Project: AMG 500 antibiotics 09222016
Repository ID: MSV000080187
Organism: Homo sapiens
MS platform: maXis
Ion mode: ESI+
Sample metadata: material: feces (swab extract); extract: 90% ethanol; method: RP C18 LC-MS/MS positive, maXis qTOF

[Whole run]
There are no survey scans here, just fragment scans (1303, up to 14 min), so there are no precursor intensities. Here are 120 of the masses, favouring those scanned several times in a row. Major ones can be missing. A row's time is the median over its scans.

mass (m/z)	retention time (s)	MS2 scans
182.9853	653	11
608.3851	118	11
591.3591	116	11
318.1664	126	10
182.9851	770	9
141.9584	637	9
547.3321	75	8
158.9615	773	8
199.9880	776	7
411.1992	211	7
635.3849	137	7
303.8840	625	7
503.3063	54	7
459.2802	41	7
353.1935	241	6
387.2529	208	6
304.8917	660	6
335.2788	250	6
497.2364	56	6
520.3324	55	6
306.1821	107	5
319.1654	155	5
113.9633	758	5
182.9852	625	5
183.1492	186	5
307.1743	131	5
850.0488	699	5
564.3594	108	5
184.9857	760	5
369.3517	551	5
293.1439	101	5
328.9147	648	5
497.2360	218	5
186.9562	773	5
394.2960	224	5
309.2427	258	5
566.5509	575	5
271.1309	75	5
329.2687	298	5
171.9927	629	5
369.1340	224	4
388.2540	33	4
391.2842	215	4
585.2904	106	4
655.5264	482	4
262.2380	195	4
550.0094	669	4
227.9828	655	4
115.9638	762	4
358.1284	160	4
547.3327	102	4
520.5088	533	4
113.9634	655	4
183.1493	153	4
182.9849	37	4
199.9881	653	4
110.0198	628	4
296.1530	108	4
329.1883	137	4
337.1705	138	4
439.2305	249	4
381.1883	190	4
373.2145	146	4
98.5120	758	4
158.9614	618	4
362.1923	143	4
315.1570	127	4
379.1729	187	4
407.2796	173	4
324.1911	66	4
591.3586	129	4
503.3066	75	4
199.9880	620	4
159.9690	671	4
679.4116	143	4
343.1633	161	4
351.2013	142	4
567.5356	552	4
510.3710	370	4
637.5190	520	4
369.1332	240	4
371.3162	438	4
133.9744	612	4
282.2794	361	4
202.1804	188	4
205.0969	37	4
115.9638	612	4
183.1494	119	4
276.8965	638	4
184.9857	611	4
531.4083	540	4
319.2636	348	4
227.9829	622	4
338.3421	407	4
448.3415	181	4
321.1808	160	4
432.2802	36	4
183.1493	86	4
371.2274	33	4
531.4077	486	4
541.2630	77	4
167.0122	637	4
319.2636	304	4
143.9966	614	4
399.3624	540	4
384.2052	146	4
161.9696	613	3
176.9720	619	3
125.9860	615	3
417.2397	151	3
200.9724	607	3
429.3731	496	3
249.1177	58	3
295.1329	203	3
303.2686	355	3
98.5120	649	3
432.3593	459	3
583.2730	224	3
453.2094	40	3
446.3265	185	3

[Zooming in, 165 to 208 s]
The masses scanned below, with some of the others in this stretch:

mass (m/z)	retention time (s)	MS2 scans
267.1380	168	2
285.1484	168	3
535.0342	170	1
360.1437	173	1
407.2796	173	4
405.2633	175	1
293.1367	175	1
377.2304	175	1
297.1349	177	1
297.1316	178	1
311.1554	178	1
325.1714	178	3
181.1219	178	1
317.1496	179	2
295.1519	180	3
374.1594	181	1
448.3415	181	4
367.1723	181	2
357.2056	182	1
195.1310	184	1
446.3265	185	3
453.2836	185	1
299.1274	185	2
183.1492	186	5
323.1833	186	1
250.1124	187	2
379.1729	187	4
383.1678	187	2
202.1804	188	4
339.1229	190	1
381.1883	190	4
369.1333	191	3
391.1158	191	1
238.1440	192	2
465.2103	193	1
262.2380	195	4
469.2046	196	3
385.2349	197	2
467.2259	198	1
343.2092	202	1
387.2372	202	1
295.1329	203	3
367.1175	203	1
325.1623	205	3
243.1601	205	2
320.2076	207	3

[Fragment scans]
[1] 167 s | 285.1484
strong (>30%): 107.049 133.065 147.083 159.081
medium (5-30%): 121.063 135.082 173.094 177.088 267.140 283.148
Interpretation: Ion C18H21O3+, likely [M+H]+ of C18H20O3; structure open. This scan alone may not settle the call.
Peak formulas, by exact mass:
- 107.049 C7H7O+
- 133.065 C9H9O+
- 159.081 C11H11O+
Candidates, with the chance of each:
- Oc1cccc(CC2COCC2Cc2cccc(O)c2)c1 as [M+H]+: 21%
- Enterodiol, OCC(Cc1cccc(O)c1)C(CO)Cc1cccc(O)c1 as [M+H-H2O]+: 18%
- other: 61%

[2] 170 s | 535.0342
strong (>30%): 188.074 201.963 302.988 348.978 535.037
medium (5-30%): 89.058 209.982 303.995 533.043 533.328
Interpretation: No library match. No formula scored well.

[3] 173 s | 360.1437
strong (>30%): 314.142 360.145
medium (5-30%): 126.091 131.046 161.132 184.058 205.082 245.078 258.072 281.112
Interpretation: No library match. No formula scored well.

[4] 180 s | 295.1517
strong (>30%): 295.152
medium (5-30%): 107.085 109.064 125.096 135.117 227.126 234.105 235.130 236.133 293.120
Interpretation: Best ion formula, uncertain: C14H24NaO5+.

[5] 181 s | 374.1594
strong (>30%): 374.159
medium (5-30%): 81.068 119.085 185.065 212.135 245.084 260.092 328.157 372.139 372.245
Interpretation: Best ion formula, uncertain: C20H24NO6+.

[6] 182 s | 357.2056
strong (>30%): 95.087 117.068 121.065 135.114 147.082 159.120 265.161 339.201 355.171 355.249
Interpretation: Composition C22H29O4+; not identified further. This scan alone may not settle the call.

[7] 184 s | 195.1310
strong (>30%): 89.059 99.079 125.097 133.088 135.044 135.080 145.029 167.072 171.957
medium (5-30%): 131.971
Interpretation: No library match. No formula scored well.

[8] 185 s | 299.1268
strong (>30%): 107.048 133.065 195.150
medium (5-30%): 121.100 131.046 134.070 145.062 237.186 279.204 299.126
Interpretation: Composition C18H19O4+; not identified further. Some main peaks are unassigned, so the spectrum may be mixed.

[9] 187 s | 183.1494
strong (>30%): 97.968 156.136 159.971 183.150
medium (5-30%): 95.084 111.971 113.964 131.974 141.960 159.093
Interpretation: Composition C10H19N2O+; not identified further. This scan alone may not settle the call. Some main peaks are unassigned, so the spectrum may be mixed.

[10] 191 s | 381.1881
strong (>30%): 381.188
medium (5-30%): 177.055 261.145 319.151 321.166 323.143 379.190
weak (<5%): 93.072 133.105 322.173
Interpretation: Best ion formula, uncertain: C18H30NaO7+.
Peak formulas, by exact mass:
- 177.055 C10H9O3+
- 261.145 C14H22NaO3+
- 319.151 C16H24NaO5+
- 321.166 C16H26NaO5+
- 381.188 precursor

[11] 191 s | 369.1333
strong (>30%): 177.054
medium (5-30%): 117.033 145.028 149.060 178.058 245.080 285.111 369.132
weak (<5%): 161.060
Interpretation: curcumin, C21H20O6, [M+H]+, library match (level 2). SMILES COc1cc(C=CC(=O)CC(=O)C=Cc2ccc(O)c(OC)c2)ccc1O Alternative with the same formula: COc1cc(C=CC(=O)C=C(O)C=Cc2ccc(O)c(OC)c2)ccc1O. Class: Phenylpropanoids and polyketides > Diarylheptanoids.
Peak formulas, by exact mass:
- 145.028 C9H5O2+
- 161.060 C10H9O2+
- 177.054 C10H9O3+
- 245.080 C14H13O4+
- 285.111 C17H17O4+
- 369.132 precursor

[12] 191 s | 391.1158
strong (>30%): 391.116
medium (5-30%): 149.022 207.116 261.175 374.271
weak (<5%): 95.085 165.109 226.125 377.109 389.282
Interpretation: Comes out with scan 11, and together they fit one molecule, C21H20O6, as [M+H]+ there and [M+Na]+ here. That would make the ion C21H20NaO6+.

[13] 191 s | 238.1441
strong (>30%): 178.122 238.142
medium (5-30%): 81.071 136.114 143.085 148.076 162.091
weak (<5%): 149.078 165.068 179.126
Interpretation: Best ion formula, uncertain: C13H20NO3+.
Peak formulas, by exact mass:
- 143.085 C11H11+
- 148.076 C9H10NO+
- 162.091 C10H12NO+
- 178.122 C11H16NO+
- 238.142 precursor

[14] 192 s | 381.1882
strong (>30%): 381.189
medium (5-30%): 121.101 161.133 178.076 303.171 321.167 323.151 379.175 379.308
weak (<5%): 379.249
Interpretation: Best ion formula, uncertain: C18H30NaO7+.

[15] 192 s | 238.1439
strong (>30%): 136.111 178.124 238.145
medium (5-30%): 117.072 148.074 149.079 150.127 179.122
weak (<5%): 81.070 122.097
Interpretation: Composition C13H20NO3+; not identified further. This scan alone may not settle the call.

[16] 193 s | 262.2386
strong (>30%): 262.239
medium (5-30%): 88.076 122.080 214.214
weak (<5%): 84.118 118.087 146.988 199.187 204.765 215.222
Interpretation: Best ion formula, uncertain: C14H32NO3+. This scan alone may not settle the call.

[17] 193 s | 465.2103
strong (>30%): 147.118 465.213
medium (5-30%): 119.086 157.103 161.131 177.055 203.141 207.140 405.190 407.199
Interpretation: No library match. No formula scored well. Losses from the precursor: C2H4O2 to 405.190. Low-mass fragments fit 147.118 C11H15+, 119.086 C9H11+.

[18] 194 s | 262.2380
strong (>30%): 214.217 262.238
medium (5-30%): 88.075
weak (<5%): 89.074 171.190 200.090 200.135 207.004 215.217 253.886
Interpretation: Best ion formula, uncertain: C14H32NO3+. This scan alone may not settle the call.
Peak formulas, by exact mass:
- 88.075 C4H10NO+
- 214.217 C13H28NO+
- 262.238 precursor

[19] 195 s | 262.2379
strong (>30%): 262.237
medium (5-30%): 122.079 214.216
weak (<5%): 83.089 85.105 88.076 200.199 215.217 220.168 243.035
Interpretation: Best ion formula, uncertain: C14H32NO3+. This scan alone may not settle the call.

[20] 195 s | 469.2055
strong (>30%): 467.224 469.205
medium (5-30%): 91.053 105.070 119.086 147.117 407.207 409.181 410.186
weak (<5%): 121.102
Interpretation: Best ion formula, uncertain: C21H34NaO10+. This scan alone may not settle the call.

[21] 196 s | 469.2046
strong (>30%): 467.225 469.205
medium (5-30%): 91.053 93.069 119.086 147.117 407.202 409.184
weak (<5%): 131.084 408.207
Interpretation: Ion C21H34NaO10+, likely [M+Na]+ of C21H34O10; structure open. This scan alone may not settle the call.
Peak formulas, by exact mass:
- 91.053 C7H7+
- 93.069 C7H9+
- 119.086 C9H11+
- 147.117 C11H15+
- 407.202 C20H32NaO7+
- 409.184 C19H30NaO8+
- 469.205 precursor

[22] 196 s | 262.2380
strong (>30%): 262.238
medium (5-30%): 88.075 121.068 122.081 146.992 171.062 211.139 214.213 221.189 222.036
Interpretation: Best ion formula, uncertain: C14H32NO3+. This scan alone may not settle the call.

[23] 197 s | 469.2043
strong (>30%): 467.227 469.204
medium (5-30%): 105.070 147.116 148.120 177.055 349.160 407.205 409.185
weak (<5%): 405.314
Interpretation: Best ion formula, uncertain: C21H34NaO10+. This scan alone may not settle the call.

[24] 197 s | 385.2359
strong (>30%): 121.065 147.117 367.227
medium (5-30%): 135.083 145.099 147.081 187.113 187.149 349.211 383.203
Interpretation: Ion C24H33O4+, likely [M+H]+ of C24H32O4; structure open. Likely class: Steroids and steroid derivatives.
Peak formulas, by exact mass:
- 121.065 C8H9O+
- 147.081 C10H11O+
- 147.117 C11H15+
- 367.227 C24H31O3+

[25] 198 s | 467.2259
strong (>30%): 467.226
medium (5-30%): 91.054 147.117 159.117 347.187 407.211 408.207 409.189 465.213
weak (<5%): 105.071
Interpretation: Best ion formula, uncertain: C22H36NaO9+. This scan alone may not settle the call.

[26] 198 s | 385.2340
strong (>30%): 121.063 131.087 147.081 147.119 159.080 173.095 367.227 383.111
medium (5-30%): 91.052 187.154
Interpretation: Best ion formula, uncertain: C22H34NaO4+. This scan alone may not settle the call.

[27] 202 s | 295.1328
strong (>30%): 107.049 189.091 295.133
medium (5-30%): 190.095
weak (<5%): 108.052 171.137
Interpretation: Ion C19H19O3+, likely [M+H]+ of C19H18O3; structure open.
Peak formulas, by exact mass:
- 107.049 C7H7O+
- 189.091 C12H13O2+
- 295.133 precursor
Candidates, with the chance of each:
- 1,7-bis(4-hydroxyphenyl)hepta-4E-6E-dien-3-one, O=C(C=CC=Cc1ccc(O)cc1)CCc1ccc(O)cc1 as [M+H]+: 46%
- Tetrahydrobisdemethoxydiferuloylmethane, O=C(CCc1ccc(O)cc1)CC(=O)CCc1ccc(O)cc1 as [M+H-H2O]+: 7%
- 7-(4-hydroxyphenyl)-1-phenylhept-1-ene-3,5-dione, O=C(C=Cc1ccccc1)CC(=O)CCc1ccc(O)cc1 as [M+H]+: 3%
- other: 44%

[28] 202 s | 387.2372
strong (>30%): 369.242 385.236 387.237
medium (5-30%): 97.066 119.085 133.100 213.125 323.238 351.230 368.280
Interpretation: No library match. No formula scored well. Low-mass fragments fit 133.100 C10H13+, 119.085 C9H11+, 97.066 C6H9O+.

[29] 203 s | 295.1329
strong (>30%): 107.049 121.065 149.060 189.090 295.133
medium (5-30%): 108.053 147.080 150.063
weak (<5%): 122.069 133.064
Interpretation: Ion C19H19O3+, likely [M+H]+ of C19H18O3; structure open.
Peak formulas, by exact mass:
- 107.049 C7H7O+
- 121.065 C8H9O+
- 133.064 C9H9O+
- 147.080 C10H11O+
- 149.060 C9H9O2+
- 189.090 C12H13O2+
- 295.133 precursor

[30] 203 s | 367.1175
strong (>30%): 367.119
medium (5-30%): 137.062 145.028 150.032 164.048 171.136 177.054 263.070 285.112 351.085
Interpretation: Best ion formula, uncertain: C21H19O6+.

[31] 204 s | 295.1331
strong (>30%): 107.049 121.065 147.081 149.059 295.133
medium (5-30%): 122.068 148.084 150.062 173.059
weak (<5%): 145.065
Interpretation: Ion C19H19O3+, likely [M+H]+ of C19H18O3; structure open.
Peak formulas, by exact mass:
- 107.049 C7H7O+
- 121.065 C8H9O+
- 145.065 C10H9O+
- 147.081 C10H11O+
- 149.059 C9H9O2+
- 173.059 C11H9O2+
- 295.133 precursor

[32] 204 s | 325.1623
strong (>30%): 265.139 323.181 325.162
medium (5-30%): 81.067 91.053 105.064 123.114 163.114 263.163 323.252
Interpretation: Best ion formula, uncertain: C15H26NaO6+.

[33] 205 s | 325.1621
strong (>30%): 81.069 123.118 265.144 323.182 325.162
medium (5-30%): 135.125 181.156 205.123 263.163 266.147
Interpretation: Ion C15H26NaO6+, likely [M+Na]+ of C15H26O6; structure open.
Peak formulas, by exact mass:
- 81.069 C6H9+
- 123.118 C9H15+
- 181.156 C10H22NaO+
- 205.123 C13H17O2+
- 263.163 C14H24NaO3+
- 265.144 C15H21O4+
- 325.162 precursor
Candidates for C15H26O6 [M+Na]+, with the chance of each:
- 2,2-bis(acetyloxymethyl)heptyl acetate, CCCCCC(COC(C)=O)(COC(C)=O)COC(C)=O: 8%
- (3,6-diacetyloxy-2,4-dimethylheptyl) acetate, CC(=O)OCC(C)C(OC(C)=O)C(C)CC(C)OC(C)=O: 8%
- other: 84%

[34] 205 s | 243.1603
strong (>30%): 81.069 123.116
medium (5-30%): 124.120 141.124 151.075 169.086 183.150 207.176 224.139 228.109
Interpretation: Ion C13H23O4+, likely [M+H]+ of C13H22O4; structure open. This scan alone may not settle the call.
Peak formulas, by exact mass:
- 81.069 C6H9+
- 123.116 C9H15+
- 169.086 C9H13O3+

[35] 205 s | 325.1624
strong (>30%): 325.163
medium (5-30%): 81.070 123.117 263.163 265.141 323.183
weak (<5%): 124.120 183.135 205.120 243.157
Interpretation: Ion C15H26NaO6+, likely [M+Na]+ of C15H26O6; structure open.
Peak formulas, by exact mass:
- 81.070 C6H9+
- 123.117 C9H15+
- 183.135 C9H20NaO2+
- 205.120 C11H18NaO2+
- 243.157 C11H24NaO4+
- 263.163 C14H24NaO3+
- 265.141 C13H22NaO4+
- 325.163 precursor
Candidates for C15H26O6 [M+Na]+, with the chance of each:
- 2,2-bis(acetyloxymethyl)heptyl acetate, CCCCCC(COC(C)=O)(COC(C)=O)COC(C)=O: 8%
- (3,6-diacetyloxy-2,4-dimethylheptyl) acetate, CC(=O)OCC(C)C(OC(C)=O)C(C)CC(C)OC(C)=O: 8%
- other: 84%

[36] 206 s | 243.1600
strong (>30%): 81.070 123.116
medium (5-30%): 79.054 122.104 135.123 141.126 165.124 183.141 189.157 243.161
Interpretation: Ion C13H23O4+, likely [M+H]+ of C13H22O4; structure open. This scan alone may not settle the call.
Peak formulas, by exact mass:
- 79.054 C6H7+
- 81.070 C6H9+
- 123.116 C9H15+
- 243.161 precursor

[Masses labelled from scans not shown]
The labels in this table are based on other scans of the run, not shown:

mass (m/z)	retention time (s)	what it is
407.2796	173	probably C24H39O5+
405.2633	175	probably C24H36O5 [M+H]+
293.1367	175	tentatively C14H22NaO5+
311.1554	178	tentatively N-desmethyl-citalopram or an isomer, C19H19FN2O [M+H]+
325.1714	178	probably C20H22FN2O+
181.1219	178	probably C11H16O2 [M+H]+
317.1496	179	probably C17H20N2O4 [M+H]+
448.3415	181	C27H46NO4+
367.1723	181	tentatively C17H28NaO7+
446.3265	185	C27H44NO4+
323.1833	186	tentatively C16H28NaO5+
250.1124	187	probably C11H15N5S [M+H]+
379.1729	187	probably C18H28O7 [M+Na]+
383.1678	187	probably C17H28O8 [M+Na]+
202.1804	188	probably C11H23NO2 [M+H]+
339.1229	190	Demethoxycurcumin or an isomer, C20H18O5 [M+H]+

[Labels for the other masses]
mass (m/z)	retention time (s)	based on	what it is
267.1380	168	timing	probably [M+H-H2O]+ of the molecule that gives 285.1484 (C18H20O3)
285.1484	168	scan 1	probably C18H20O3 [M+H]+
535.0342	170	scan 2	unknown
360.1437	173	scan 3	unknown
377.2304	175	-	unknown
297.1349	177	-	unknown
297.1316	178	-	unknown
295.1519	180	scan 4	tentatively C14H24NaO5+
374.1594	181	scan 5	tentatively C20H24NO6+
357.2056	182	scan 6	probably C22H29O4+
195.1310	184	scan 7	unknown
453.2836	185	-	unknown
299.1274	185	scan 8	probably C18H19O4+ (the spectrum may be mixed)
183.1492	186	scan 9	probably C10H19N2O+ (the spectrum may be mixed)
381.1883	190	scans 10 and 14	tentatively C18H30NaO7+
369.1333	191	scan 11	putatively curcumin or an isomer, C21H20O6 [M+H]+
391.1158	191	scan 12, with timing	probably [M+Na]+ of the molecule that gives 369.1333 (putatively curcumin or an isomer)
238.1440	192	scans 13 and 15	tentatively C13H20NO3+
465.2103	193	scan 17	unknown
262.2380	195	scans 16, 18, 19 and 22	tentatively C14H32NO3+
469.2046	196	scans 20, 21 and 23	probably C21H34O10 [M+Na]+
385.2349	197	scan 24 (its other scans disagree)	probably C24H32O4 [M+H]+
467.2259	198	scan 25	tentatively C22H36NaO9+
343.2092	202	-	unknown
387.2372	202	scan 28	unknown
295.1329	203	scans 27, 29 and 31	probably C19H18O3 [M+H]+
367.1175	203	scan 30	tentatively C21H19O6+
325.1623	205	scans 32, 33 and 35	probably C15H26O6 [M+Na]+
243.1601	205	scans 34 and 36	probably C13H22O4 [M+H]+
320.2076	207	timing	probably [M+NH4]+ of the molecule that gives 325.1623 (C15H26O6)

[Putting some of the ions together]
- At 168 s, 2 masses probably come from one molecule, C18H20O3: 285.1484 [M+H]+ and 267.1380 [M+H-H2O]+.
- At 191 s, 2 masses probably come from one molecule, putatively curcumin or an isomer (C21H20O6): 369.1333 [M+H]+ and 391.1158 [M+Na]+.
- At 205 s, 2 masses probably come from one molecule, C15H26O6: 325.1623 [M+Na]+ and 320.2076 [M+NH4]+.